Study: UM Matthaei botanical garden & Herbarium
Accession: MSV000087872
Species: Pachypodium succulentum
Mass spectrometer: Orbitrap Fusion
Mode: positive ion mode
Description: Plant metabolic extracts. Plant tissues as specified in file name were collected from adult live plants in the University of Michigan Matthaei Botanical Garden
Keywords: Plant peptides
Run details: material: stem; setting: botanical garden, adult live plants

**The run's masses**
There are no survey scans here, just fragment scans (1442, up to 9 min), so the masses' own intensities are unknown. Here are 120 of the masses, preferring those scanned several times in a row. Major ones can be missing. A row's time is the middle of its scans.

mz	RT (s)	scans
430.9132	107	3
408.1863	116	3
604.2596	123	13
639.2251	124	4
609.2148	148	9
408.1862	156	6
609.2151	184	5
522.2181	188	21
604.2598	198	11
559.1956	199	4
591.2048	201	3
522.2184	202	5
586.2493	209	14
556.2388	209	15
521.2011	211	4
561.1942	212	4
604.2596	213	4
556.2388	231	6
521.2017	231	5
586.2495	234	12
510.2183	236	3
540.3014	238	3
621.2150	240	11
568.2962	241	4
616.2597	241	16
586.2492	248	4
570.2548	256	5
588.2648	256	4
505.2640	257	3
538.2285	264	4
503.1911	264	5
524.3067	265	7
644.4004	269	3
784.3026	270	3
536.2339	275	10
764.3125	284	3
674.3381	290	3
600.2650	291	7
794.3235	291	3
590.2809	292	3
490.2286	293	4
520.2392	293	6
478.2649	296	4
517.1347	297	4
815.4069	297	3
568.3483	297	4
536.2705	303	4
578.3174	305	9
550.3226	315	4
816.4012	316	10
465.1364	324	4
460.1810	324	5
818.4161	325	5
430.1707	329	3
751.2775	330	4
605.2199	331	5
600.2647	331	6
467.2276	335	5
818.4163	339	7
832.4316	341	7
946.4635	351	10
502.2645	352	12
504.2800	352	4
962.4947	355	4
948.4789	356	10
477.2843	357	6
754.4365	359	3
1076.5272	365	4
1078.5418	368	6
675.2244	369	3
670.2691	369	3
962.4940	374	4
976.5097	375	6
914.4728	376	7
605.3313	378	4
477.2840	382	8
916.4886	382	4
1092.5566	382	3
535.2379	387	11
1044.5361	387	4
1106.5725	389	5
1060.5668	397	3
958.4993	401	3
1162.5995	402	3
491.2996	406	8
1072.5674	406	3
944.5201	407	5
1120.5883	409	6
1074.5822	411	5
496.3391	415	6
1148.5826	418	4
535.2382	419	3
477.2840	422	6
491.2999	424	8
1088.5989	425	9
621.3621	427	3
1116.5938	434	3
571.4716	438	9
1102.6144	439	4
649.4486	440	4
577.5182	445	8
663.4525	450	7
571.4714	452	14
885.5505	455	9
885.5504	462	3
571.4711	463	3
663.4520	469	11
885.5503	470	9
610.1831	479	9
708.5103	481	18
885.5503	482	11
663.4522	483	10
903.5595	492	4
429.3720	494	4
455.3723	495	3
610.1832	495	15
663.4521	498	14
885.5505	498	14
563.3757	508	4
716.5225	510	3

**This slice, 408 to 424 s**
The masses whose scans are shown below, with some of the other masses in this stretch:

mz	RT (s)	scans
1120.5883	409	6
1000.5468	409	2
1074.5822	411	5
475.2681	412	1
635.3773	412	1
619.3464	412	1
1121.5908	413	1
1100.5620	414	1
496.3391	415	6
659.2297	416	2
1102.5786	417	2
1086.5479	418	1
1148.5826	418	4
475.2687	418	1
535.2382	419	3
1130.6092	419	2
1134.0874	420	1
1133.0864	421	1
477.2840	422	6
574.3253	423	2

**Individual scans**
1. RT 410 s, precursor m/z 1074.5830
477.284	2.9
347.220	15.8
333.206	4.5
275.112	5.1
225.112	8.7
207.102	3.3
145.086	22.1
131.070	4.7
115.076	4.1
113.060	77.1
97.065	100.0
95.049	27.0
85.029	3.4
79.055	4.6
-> Ion C53H88NO21+, likely [M+NH4]+ of C53H84O21; structure open. Likely class: Organooxygen compounds.
Annotated peaks:
m/z 347.220 C21H31O4+
m/z 333.206 C20H29O4+
m/z 275.112 C12H19O7+
m/z 225.112 C12H17O4+
m/z 145.086 C7H13O3+
m/z 131.070 C6H11O3+
m/z 115.076 C6H11O2+
m/z 113.060 C6H9O2+
m/z 97.065 C6H9O+
m/z 95.049 C6H7O+
m/z 79.055 C6H7+

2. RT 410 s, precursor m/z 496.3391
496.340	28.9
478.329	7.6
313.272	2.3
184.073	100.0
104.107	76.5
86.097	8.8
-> Fragments are those of a lysophosphatidylcholine. Mass fits LPC 16:0, C24H50NO7P, as [M+H]+. Branching and the place of the chain on the backbone are not determined.
Annotated peaks:
m/z 496.340 precursor
m/z 478.329 C24H49NO6P+ loss of H2O
m/z 184.073 C5H15NO4P+
m/z 104.107 C5H14NO+
m/z 86.097 C5H12N+

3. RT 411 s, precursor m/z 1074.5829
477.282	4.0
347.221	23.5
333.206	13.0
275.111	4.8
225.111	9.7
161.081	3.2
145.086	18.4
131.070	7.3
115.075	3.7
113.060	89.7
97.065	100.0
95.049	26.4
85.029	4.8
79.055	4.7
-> Ion C53H88NO21+, likely [M+NH4]+ of C53H84O21; structure open. Likely class: Organooxygen compounds.
Annotated peaks:
m/z 347.221 C21H31O4+
m/z 333.206 C20H29O4+
m/z 225.111 C12H17O4+
m/z 145.086 C7H13O3+
m/z 131.070 C6H11O3+
m/z 113.060 C6H9O2+
m/z 97.065 C6H9O+
m/z 95.049 C6H7O+
m/z 85.029 C4H5O2+
m/z 79.055 C6H7+

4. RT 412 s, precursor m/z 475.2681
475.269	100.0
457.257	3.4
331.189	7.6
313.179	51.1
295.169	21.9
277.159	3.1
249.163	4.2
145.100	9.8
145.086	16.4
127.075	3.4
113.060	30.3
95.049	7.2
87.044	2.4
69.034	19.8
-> Ion formula C27H39O7+; adduct and structure open.
Annotated peaks:
m/z 475.269 precursor
m/z 457.257 C27H37O6+ loss of H2O
m/z 331.189 C20H27O4+
m/z 313.179 C20H25O3+
m/z 295.169 C20H23O2+
m/z 249.163 C19H21+
m/z 145.100 C11H13+
m/z 145.086 C7H13O3+
m/z 127.075 C7H11O2+
m/z 113.060 C6H9O2+
m/z 95.049 C6H7O+
m/z 87.044 C4H7O2+
m/z 69.034 C4H5O+

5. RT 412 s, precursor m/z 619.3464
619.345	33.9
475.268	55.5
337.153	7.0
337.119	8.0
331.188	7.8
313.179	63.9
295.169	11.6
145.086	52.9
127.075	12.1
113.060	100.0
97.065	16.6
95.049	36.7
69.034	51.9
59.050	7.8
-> Ion C34H51O10+, likely [M+H]+ of C34H50O10; structure open.
Structure candidates for C34H50O10 [M+H]+, most likely first:
11% COC1CC(OC2C(C)OC(OC3CC4=CCC5C(=O)C(c6ccoc6C)CCC5C4(C)CC3O)CC2OC)OC(C)C1O (in silico)
4% COC1CC(OC2C(O)CC(OC3CCC4(C)C(CCC5C6=CC(=O)C7C(C)OC(=O)C67CCC54)C3)OC2C)OC(C)C1O
85% none of these
Annotated peaks:
m/z 619.345 precursor
m/z 475.268 C27H39O7+
m/z 313.179 C20H25O3+
m/z 295.169 C20H23O2+
m/z 145.086 C7H13O3+
m/z 127.075 C7H11O2+
m/z 113.060 C6H9O2+
m/z 97.065 C6H9O+
m/z 95.049 C6H7O+
m/z 69.034 C4H5O+
m/z 59.050 C3H7O+

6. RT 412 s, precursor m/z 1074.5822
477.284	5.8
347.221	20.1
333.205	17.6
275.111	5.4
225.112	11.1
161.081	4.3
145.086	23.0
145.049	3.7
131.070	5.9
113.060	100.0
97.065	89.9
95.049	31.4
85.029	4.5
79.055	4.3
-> Ion C53H88NO21+, likely [M+NH4]+ of C53H84O21; structure open. Likely class: Organooxygen compounds.
Annotated peaks:
m/z 477.284 C27H41O7+
m/z 347.221 C21H31O4+
m/z 333.205 C20H29O4+
m/z 275.111 C12H19O7+
m/z 225.112 C12H17O4+
m/z 161.081 C7H13O4+
m/z 145.086 C7H13O3+
m/z 131.070 C6H11O3+
m/z 113.060 C6H9O2+
m/z 97.065 C6H9O+
m/z 95.049 C6H7O+
m/z 85.029 C4H5O2+
m/z 79.055 C6H7+

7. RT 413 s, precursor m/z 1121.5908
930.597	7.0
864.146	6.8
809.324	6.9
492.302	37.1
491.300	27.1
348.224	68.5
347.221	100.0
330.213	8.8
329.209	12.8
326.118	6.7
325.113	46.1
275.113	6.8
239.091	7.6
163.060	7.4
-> Ion C54H90NO23+, likely [M+NH4]+ of C54H86O23; structure open. The selected precursor is its M+1 isotope peak.

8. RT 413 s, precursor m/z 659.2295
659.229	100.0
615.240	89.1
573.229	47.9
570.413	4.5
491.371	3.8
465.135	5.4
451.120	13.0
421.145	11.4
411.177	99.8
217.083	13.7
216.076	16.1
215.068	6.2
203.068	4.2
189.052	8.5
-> Ion C31H40NaO14+, likely [M+Na]+ of C31H40O14; structure open. Likely class: Benzene and substituted derivatives.
Annotated peaks:
m/z 659.229 precursor
m/z 615.240 C30H40NaO12+ loss of CO2
m/z 573.229 C28H38NaO11+ loss of C3H2O3
m/z 465.135 C20H26NaO11+
m/z 451.120 C19H24NaO11+
m/z 421.145 C19H26NaO9+
m/z 411.177 C22H28NaO6+
m/z 217.083 C11H14NaO3+
m/z 216.076 C11H13NaO3+•
m/z 215.068 C11H12NaO3+
m/z 203.068 C10H12NaO3+
m/z 189.052 C9H10NaO3+

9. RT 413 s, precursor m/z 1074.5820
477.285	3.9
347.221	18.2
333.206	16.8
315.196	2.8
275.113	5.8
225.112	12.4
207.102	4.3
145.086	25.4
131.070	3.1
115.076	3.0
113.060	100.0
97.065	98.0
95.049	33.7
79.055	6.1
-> Ion C53H88NO21+, likely [M+NH4]+ of C53H84O21; structure open. Likely class: Organooxygen compounds.
Annotated peaks:
m/z 347.221 C21H31O4+
m/z 333.206 C20H29O4+
m/z 275.113 C12H19O7+
m/z 225.112 C12H17O4+
m/z 207.102 C12H15O3+
m/z 145.086 C7H13O3+
m/z 113.060 C6H9O2+
m/z 97.065 C6H9O+
m/z 95.049 C6H7O+
m/z 79.055 C6H7+

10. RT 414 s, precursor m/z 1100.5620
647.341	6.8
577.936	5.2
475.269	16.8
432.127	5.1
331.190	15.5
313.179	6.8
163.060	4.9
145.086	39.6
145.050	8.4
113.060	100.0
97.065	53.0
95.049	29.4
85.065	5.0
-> Ion C54H86NO22+, likely [M+NH4]+ of C54H82O22; structure open.
Structure candidates for C54H82O22 [M+NH4]+, most likely first:
11% CC(=O)CCC(=O)OC1C(O)C(CO)OC(OC2C(C)OC(OC3C(O)CC(OC4C(O)CC(OC5CCC6(C)C(CCC7C6CC(O)C6(C)C(C8=CC(=O)OC8)CCC76O)C5)OC4C)OC3C)CC2OC(C)=O)C1O
5% CC(=O)CCC(=O)OC1C(CO)OC(OC2C(C)OC(OC3C(O)CC(OC4C(O)CC(OC5CCC6(C)C(CCC7C6CC(O)C6(C)C(C8=CC(=O)OC8)CCC76O)C5)OC4C)OC3C)CC2OC(C)=O)C(O)C1O
84% none of these
Annotated peaks:
m/z 647.341 C35H51O11+
m/z 475.269 C27H39O7+
m/z 432.127 C21H22NO9+
m/z 331.190 C20H27O4+
m/z 313.179 C20H25O3+
m/z 163.060 C6H11O5+
m/z 145.086 C7H13O3+
m/z 113.060 C6H9O2+
m/z 97.065 C6H9O+
m/z 95.049 C6H7O+
m/z 85.065 C5H9O+

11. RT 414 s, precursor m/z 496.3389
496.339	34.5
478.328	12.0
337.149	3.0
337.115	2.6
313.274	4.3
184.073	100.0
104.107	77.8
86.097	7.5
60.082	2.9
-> Fragments are those of a lysophosphatidylcholine. Mass fits LPC 16:0, C24H50NO7P, as [M+H]+. The spectrum gives chain length, not branching or attachment site.
Annotated peaks:
m/z 496.339 precursor
m/z 478.328 C24H49NO6P+ loss of H2O
m/z 313.274 C19H37O3+
m/z 184.073 C5H15NO4P+
m/z 104.107 C5H14NO+
m/z 86.097 C5H12N+

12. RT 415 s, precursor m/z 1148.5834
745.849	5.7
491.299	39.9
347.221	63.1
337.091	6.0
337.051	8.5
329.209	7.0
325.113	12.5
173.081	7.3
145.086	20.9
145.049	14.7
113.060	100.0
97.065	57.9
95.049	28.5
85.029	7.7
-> Ion C55H90NO24+, likely [M+NH4]+ of C55H86O24; structure open. Likely class: Organooxygen compounds.
Annotated peaks:
m/z 491.299 C28H43O7+
m/z 347.221 C21H31O4+
m/z 337.091 C16H17O8+
m/z 325.113 C12H21O10+
m/z 173.081 C8H13O4+
m/z 145.086 C7H13O3+
m/z 113.060 C6H9O2+
m/z 97.065 C6H9O+
m/z 95.049 C6H7O+
m/z 85.029 C4H5O2+

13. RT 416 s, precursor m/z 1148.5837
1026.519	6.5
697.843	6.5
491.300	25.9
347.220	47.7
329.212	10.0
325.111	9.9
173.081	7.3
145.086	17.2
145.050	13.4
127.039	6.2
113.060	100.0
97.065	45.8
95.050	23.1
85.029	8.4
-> Ion C55H90NO24+, likely [M+NH4]+ of C55H86O24; structure open. Likely class: Organooxygen compounds.
Annotated peaks:
m/z 491.300 C28H43O7+
m/z 347.220 C21H31O4+
m/z 329.212 C21H29O3+
m/z 325.111 C12H21O10+
m/z 173.081 C8H13O4+
m/z 145.086 C7H13O3+
m/z 127.039 C6H7O3+
m/z 113.060 C6H9O2+
m/z 97.065 C6H9O+
m/z 95.050 C6H7O+
m/z 85.029 C4H5O2+

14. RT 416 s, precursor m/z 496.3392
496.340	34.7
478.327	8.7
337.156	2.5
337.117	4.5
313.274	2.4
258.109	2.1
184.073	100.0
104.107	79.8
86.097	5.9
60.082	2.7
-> lysophosphatidylcholine; LPC 16:0; C24H50NO7P; [M+H]+.
Annotated peaks:
m/z 496.340 precursor
m/z 478.327 C24H49NO6P+ loss of H2O
m/z 184.073 C5H15NO4P+
m/z 104.107 C5H14NO+
m/z 86.097 C5H12N+

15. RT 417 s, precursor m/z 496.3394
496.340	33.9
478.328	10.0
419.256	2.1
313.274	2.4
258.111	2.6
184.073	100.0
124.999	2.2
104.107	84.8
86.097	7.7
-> Level 3: LPC 16:0 | C24H50NO7P | [M+H]+. Branching and the place of the chain on the backbone are not determined.
Annotated peaks:
m/z 496.340 precursor
m/z 478.328 C24H49NO6P+ loss of H2O
m/z 184.073 C5H15NO4P+
m/z 104.107 C5H14NO+
m/z 86.097 C5H12N+

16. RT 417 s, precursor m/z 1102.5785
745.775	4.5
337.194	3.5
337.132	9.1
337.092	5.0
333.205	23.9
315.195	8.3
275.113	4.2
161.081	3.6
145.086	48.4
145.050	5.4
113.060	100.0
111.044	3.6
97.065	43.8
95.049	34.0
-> Ion C54H88NO22+, likely [M+NH4]+ of C54H84O22; structure open. Likely class: Organooxygen compounds.
Structure candidates for C54H84O22 [M+NH4]+, most likely first:
10% COC1CC(OC2CCC3(C)C(=CCC4C(=O)OC5COC6(C)OC=C(CCC43)C56)C2)OC(C)C1OC1CC(O)C(OC2CC(OC)C(OC3CC(OC)C(OC4OC(CO)C(O)C(O)C4O)C(C)O3)C(C)O2)C(C)O1
90% none of these
Annotated peaks:
m/z 337.092 C16H17O8+
m/z 333.205 C20H29O4+
m/z 315.195 C20H27O3+
m/z 275.113 C12H19O7+
m/z 145.086 C7H13O3+
m/z 113.060 C6H9O2+
m/z 97.065 C6H9O+
m/z 95.049 C6H7O+

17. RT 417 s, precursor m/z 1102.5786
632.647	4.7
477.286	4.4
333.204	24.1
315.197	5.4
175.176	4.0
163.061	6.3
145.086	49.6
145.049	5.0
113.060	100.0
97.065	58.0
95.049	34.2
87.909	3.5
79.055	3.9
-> Ion C54H88NO22+, likely [M+NH4]+ of C54H84O22; structure open. Likely class: Organooxygen compounds.
Structure candidates for C54H84O22 [M+NH4]+, most likely first:
10% COC1CC(OC2CCC3(C)C(=CCC4C(=O)OC5COC6(C)OC=C(CCC43)C56)C2)OC(C)C1OC1CC(O)C(OC2CC(OC)C(OC3CC(OC)C(OC4OC(CO)C(O)C(O)C4O)C(C)O3)C(C)O2)C(C)O1
90% none of these
Annotated peaks:
m/z 477.286 C27H41O7+
m/z 333.204 C20H29O4+
m/z 163.061 C6H11O5+
m/z 145.086 C7H13O3+
m/z 113.060 C6H9O2+
m/z 97.065 C6H9O+
m/z 95.049 C6H7O+

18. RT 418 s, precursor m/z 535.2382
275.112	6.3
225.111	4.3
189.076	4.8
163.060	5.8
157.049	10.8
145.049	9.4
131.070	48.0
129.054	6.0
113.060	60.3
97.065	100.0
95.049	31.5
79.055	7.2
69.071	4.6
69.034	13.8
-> Best ion formula, uncertain: C24H39O13+.
Annotated peaks:
m/z 275.112 C12H19O7+
m/z 225.111 C12H17O4+
m/z 189.076 C8H13O5+
m/z 163.060 C6H11O5+
m/z 157.049 C7H9O4+
m/z 131.070 C6H11O3+
m/z 129.054 C6H9O3+
m/z 113.060 C6H9O2+
m/z 97.065 C6H9O+
m/z 95.049 C6H7O+
m/z 79.055 C6H7+
m/z 69.071 C5H9+
m/z 69.034 C4H5O+

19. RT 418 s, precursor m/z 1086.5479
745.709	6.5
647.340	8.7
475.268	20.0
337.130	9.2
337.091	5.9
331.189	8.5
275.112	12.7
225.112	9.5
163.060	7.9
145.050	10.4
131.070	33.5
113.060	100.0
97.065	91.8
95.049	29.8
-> Ion C53H84NO22+, likely [M+NH4]+ of C53H80O22; structure open.
Annotated peaks:
m/z 647.340 C35H51O11+
m/z 475.268 C27H39O7+
m/z 337.091 C16H17O8+
m/z 331.189 C20H27O4+
m/z 275.112 C12H19O7+
m/z 225.112 C12H17O4+
m/z 163.060 C6H11O5+
m/z 131.070 C6H11O3+
m/z 113.060 C6H9O2+
m/z 97.065 C6H9O+
m/z 95.049 C6H7O+

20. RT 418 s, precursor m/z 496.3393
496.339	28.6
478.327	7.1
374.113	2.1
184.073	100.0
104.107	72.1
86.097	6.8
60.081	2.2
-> Fragments are those of a lysophosphatidylcholine. Mass fits LPC 16:0, C24H50NO7P, as [M+H]+. Branching and the place of the chain on the backbone are not determined.
Annotated peaks:
m/z 496.339 precursor
m/z 478.327 C24H49NO6P+ loss of H2O
m/z 184.073 C5H15NO4P+
m/z 104.107 C5H14NO+
m/z 86.097 C5H12N+

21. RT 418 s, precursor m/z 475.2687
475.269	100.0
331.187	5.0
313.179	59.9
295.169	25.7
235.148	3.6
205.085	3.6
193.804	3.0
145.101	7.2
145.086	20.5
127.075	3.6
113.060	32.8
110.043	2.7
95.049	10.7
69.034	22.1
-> Ion formula C27H39O7+; adduct and structure open. May be an in-source fragment.
Annotated peaks:
m/z 475.269 precursor
m/z 313.179 C20H25O3+
m/z 295.169 C20H23O2+
m/z 235.148 C18H19+
m/z 205.085 C12H13O3+
m/z 145.101 C11H13+
m/z 145.086 C7H13O3+
m/z 127.075 C7H11O2+
m/z 113.060 C6H9O2+
m/z 95.049 C6H7O+
m/z 69.034 C4H5O+

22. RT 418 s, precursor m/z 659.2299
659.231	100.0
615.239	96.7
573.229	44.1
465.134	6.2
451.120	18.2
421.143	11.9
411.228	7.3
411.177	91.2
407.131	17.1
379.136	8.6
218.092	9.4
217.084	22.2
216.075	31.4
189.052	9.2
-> Ion C31H40NaO14+, likely [M+Na]+ of C31H40O14; structure open. Likely class: Benzene and substituted derivatives.
Annotated peaks:
m/z 659.231 precursor
m/z 615.239 C30H40NaO12+ loss of CO2
m/z 573.229 C28H38NaO11+ loss of C3H2O3
m/z 465.134 C20H26NaO11+
m/z 451.120 C19H24NaO11+
m/z 411.228 C27H32NaO2+
m/z 411.177 C22H28NaO6+
m/z 379.136 C17H24NaO8+
m/z 217.084 C11H14NaO3+
m/z 216.075 C11H13NaO3+•
m/z 189.052 C9H10NaO3+

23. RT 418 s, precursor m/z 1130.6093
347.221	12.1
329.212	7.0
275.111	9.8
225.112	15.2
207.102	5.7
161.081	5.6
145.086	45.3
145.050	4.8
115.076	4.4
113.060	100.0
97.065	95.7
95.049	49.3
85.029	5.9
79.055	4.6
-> Ion C56H92NO22+, likely [M+NH4]+ of C56H88O22; structure open.
Structure candidates for C56H88O22 [M+NH4]+, most likely first:
10% COC1CC(OC2C(C)OC(C3CCC4(COC(C)=O)C(=CCC5C4CCC4(C)C6C7COC6(C)OC54O7)C3)CC2OC)OC(C)C1OC1CC(O)C(OC2CC(OC)C(OC3OC(CO)C(O)C(O)C3O)C(C)O2)C(C)O1
90% none of these
Annotated peaks:
m/z 347.221 C21H31O4+
m/z 329.212 C21H29O3+
m/z 275.111 C12H19O7+
m/z 225.112 C12H17O4+
m/z 207.102 C12H15O3+
m/z 161.081 C7H13O4+
m/z 145.086 C7H13O3+
m/z 115.076 C6H11O2+
m/z 113.060 C6H9O2+
m/z 97.065 C6H9O+
m/z 95.049 C6H7O+
m/z 85.029 C4H5O2+
m/z 79.055 C6H7+

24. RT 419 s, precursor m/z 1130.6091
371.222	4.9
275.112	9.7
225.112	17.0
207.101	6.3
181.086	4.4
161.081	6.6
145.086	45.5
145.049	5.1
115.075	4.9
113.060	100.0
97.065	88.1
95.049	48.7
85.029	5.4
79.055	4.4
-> Ion C56H92NO22+, likely [M+NH4]+ of C56H88O22; structure open.
Structure candidates for C56H88O22 [M+NH4]+, most likely first:
10% COC1CC(OC2C(C)OC(C3CCC4(COC(C)=O)C(=CCC5C4CCC4(C)C6C7COC6(C)OC54O7)C3)CC2OC)OC(C)C1OC1CC(O)C(OC2CC(OC)C(OC3OC(CO)C(O)C(O)C3O)C(C)O2)C(C)O1
90% none of these
Annotated peaks:
m/z 371.222 C23H31O4+
m/z 275.112 C12H19O7+
m/z 225.112 C12H17O4+
m/z 207.101 C12H15O3+
m/z 181.086 C10H13O3+
m/z 161.081 C7H13O4+
m/z 145.086 C7H13O3+
m/z 115.075 C6H11O2+
m/z 113.060 C6H9O2+
m/z 97.065 C6H9O+
m/z 95.049 C6H7O+
m/z 85.029 C4H5O2+
m/z 79.055 C6H7+

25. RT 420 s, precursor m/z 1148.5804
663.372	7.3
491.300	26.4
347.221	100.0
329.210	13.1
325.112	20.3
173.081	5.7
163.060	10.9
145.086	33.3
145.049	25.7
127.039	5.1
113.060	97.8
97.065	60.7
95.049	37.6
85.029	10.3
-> Ion C55H90NO24+, likely [M+NH4]+ of C55H86O24; structure open. Likely class: Organooxygen compounds.
Annotated peaks:
m/z 663.372 C36H55O11+
m/z 491.300 C28H43O7+
m/z 347.221 C21H31O4+
m/z 329.210 C21H29O3+
m/z 325.112 C12H21O10+
m/z 173.081 C8H13O4+
m/z 163.060 C6H11O5+
m/z 145.086 C7H13O3+
m/z 127.039 C6H7O3+
m/z 113.060 C6H9O2+
m/z 97.065 C6H9O+
m/z 95.049 C6H7O+
m/z 85.029 C4H5O2+

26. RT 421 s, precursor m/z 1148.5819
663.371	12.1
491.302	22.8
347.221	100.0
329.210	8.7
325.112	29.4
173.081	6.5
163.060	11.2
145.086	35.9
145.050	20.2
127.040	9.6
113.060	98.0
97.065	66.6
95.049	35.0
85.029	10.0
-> Ion C55H90NO24+, likely [M+NH4]+ of C55H86O24; structure open. Likely class: Organooxygen compounds.
Annotated peaks:
m/z 663.371 C36H55O11+
m/z 491.302 C28H43O7+
m/z 347.221 C21H31O4+
m/z 329.210 C21H29O3+
m/z 325.112 C12H21O10+
m/z 173.081 C8H13O4+
m/z 163.060 C6H11O5+
m/z 145.086 C7H13O3+
m/z 127.040 C6H7O3+
m/z 113.060 C6H9O2+
m/z 97.065 C6H9O+
m/z 95.049 C6H7O+
m/z 85.029 C4H5O2+

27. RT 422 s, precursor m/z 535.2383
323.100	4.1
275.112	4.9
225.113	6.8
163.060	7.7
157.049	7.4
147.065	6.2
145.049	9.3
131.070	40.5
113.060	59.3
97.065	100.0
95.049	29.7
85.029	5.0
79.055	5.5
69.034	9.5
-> Best ion formula, uncertain: C24H39O13+.
Annotated peaks:
m/z 275.112 C12H19O7+
m/z 225.113 C12H17O4+
m/z 163.060 C6H11O5+
m/z 157.049 C7H9O4+
m/z 147.065 C6H11O4+
m/z 131.070 C6H11O3+
m/z 113.060 C6H9O2+
m/z 97.065 C6H9O+
m/z 95.049 C6H7O+
m/z 85.029 C4H5O2+
m/z 79.055 C6H7+
m/z 69.034 C4H5O+

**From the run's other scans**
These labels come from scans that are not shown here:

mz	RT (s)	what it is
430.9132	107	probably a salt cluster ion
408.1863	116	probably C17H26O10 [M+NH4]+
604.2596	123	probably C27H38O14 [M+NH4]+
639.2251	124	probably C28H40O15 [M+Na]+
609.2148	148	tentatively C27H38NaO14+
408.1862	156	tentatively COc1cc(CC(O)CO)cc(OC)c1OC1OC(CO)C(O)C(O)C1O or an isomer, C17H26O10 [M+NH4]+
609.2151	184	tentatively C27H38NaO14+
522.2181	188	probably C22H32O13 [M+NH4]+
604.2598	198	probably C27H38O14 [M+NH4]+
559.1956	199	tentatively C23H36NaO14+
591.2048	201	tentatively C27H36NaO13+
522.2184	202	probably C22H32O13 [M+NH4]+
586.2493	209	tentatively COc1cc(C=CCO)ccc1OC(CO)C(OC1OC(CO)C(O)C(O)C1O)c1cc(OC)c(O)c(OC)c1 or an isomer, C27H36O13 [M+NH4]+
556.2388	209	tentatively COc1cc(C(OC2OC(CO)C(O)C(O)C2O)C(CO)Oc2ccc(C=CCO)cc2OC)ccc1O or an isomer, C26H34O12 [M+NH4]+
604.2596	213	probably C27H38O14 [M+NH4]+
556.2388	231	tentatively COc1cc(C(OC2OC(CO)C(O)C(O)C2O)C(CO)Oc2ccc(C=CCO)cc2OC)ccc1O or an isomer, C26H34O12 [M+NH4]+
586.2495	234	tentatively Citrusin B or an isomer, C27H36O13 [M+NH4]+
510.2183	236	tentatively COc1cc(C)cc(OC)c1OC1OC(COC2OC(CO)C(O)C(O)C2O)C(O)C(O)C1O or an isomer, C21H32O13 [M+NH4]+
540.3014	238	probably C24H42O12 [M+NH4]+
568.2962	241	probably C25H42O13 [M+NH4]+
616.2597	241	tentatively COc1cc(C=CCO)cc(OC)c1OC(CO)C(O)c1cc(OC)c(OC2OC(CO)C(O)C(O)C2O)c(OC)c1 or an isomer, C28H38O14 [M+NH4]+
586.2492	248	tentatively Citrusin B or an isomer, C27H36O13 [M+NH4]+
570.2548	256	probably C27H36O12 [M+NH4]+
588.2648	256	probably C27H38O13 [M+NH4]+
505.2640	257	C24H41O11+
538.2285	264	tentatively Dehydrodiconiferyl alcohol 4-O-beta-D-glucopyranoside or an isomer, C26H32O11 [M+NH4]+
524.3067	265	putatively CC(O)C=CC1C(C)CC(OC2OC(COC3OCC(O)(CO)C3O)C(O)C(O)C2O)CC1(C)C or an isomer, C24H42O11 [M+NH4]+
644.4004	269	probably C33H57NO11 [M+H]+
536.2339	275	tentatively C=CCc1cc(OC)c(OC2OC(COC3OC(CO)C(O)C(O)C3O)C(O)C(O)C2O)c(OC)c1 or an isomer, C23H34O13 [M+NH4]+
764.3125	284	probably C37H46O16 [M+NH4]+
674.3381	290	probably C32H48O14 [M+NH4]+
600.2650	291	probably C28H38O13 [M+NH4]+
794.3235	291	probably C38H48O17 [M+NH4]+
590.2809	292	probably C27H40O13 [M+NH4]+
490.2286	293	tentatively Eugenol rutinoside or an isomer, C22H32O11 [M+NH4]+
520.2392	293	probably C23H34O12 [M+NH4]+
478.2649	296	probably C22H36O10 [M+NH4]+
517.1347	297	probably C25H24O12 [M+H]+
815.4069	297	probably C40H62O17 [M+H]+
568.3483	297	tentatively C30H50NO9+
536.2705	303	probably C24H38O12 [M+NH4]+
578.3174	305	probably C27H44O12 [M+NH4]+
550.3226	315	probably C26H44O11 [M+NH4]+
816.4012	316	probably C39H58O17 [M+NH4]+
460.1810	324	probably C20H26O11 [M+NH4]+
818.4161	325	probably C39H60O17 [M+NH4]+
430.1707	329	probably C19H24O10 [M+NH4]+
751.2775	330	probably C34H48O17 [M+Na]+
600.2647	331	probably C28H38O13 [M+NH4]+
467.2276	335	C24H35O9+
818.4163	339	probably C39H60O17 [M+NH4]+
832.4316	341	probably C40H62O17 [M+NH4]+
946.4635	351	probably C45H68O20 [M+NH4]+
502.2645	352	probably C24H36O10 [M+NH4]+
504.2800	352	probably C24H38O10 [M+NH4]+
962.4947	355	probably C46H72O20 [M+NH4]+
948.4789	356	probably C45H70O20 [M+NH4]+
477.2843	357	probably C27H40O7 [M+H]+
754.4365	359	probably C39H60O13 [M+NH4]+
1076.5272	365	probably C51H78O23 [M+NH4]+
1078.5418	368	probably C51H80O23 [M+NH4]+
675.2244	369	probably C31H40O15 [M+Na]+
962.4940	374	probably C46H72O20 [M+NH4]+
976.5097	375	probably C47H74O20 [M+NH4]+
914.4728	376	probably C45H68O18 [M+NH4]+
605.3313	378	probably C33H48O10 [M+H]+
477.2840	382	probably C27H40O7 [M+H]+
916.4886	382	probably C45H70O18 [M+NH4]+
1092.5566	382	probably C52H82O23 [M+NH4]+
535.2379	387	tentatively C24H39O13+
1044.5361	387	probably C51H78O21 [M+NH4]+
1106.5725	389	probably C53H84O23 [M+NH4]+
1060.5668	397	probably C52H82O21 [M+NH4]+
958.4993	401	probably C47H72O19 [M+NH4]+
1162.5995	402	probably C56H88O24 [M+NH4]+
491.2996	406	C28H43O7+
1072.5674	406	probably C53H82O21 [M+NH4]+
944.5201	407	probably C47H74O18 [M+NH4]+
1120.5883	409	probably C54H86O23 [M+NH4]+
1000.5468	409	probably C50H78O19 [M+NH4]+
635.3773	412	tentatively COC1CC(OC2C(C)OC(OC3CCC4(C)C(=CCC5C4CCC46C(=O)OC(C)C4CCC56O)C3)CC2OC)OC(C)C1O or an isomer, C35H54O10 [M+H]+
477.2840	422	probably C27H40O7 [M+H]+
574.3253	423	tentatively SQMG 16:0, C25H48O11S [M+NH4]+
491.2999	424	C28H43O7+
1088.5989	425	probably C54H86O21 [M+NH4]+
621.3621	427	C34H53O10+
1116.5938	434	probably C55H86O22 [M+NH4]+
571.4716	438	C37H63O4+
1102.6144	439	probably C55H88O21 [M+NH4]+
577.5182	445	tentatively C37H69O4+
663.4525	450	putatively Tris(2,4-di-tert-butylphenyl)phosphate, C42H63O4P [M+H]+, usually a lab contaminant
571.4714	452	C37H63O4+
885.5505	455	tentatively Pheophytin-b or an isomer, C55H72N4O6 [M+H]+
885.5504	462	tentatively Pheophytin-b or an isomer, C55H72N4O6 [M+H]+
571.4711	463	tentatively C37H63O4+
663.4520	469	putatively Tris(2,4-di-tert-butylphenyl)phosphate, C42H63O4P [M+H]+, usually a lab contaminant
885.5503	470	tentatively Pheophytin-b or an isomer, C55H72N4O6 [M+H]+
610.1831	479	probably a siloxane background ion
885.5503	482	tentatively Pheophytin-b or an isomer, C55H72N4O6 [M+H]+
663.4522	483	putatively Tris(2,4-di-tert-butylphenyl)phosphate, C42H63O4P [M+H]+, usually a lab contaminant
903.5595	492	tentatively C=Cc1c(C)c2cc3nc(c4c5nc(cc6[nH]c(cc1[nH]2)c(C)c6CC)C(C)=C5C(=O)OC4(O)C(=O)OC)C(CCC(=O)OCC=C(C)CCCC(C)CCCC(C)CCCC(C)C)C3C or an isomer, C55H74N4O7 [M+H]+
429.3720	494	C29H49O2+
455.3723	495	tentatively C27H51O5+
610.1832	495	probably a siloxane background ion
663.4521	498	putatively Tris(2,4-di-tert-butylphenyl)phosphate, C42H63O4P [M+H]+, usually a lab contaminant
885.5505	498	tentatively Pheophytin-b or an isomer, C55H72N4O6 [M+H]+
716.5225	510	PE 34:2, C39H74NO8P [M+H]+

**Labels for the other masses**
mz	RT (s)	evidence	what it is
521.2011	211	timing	probably [M+H-H2O]+ of the molecule that gives 556.2388 (C26H34O12)
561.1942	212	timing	probably [M+Na]+ of the molecule that gives 556.2388 (C26H34O12)
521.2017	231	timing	probably [M+H-H2O]+ of the molecule that gives 556.2388 (C26H34O12)
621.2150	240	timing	probably [M+Na]+ of the molecule that gives 616.2597 (C28H38O14)
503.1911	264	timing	probably [M+H-H2O]+ of the molecule that gives 538.2285 (C26H32O11)
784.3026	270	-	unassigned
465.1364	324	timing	probably [M+Na]+ of the molecule that gives 460.1810 (C20H26O11)
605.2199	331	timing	probably [M+Na]+ of the molecule that gives 600.2647 (C28H38O13)
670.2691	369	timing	probably [M+NH4]+ of the molecule that gives 675.2244 (C31H40O15)
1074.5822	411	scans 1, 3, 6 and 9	probably C53H84O21 [M+NH4]+
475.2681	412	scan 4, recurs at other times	C27H39O7+ (perhaps background, or a peak's tail)
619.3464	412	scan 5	probably C34H50O10 [M+H]+
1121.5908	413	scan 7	perhaps an isotope peak of C54H90NO23+
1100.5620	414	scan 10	probably C54H82O22 [M+NH4]+
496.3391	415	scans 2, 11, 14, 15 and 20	LPC 16:0, C24H50NO7P [M+H]+
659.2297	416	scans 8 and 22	probably C31H40O14 [M+Na]+
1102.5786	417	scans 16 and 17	probably C54H84O22 [M+NH4]+
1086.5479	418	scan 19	probably C53H80O22 [M+NH4]+
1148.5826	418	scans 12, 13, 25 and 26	probably C55H86O24 [M+NH4]+
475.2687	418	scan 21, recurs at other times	C27H39O7+ (perhaps background, or a peak's tail)
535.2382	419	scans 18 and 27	tentatively C24H39O13+
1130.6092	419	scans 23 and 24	probably C56H88O22 [M+NH4]+
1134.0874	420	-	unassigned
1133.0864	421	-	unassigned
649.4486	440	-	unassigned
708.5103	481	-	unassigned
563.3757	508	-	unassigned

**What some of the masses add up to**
- At 209 s, 3 masses probably come from one molecule, tentatively COc1cc(C(OC2OC(CO)C(O)C(O)C2O)C(CO)Oc2ccc(C=CCO)cc2OC)ccc1O or an isomer (C26H34O12): 556.2388 [M+NH4]+, 561.1942 [M+Na]+ and 521.2011 [M+H-H2O]+.
- At 231 s, 2 masses probably come from one molecule, tentatively COc1cc(C(OC2OC(CO)C(O)C(O)C2O)C(CO)Oc2ccc(C=CCO)cc2OC)ccc1O or an isomer (C26H34O12): 556.2388 [M+NH4]+ and 521.2017 [M+H-H2O]+.
- At 241 s, 2 masses probably come from one molecule, tentatively COc1cc(C=CCO)cc(OC)c1OC(CO)C(O)c1cc(OC)c(OC2OC(CO)C(O)C(O)C2O)c(OC)c1 or an isomer (C28H38O14): 616.2597 [M+NH4]+ and 621.2150 [M+Na]+.
- At 264 s, 2 masses probably come from one molecule, tentatively Dehydrodiconiferyl alcohol 4-O-beta-D-glucopyranoside or an isomer (C26H32O11): 538.2285 [M+NH4]+ and 503.1911 [M+H-H2O]+.
- At 324 s, 2 masses probably come from one molecule, C20H26O11: 460.1810 [M+NH4]+ and 465.1364 [M+Na]+.
- At 331 s, 2 masses probably come from one molecule, C28H38O13: 600.2647 [M+NH4]+ and 605.2199 [M+Na]+.
- At 369 s, 2 masses probably come from one molecule, C31H40O15: 675.2244 [M+Na]+ and 670.2691 [M+NH4]+.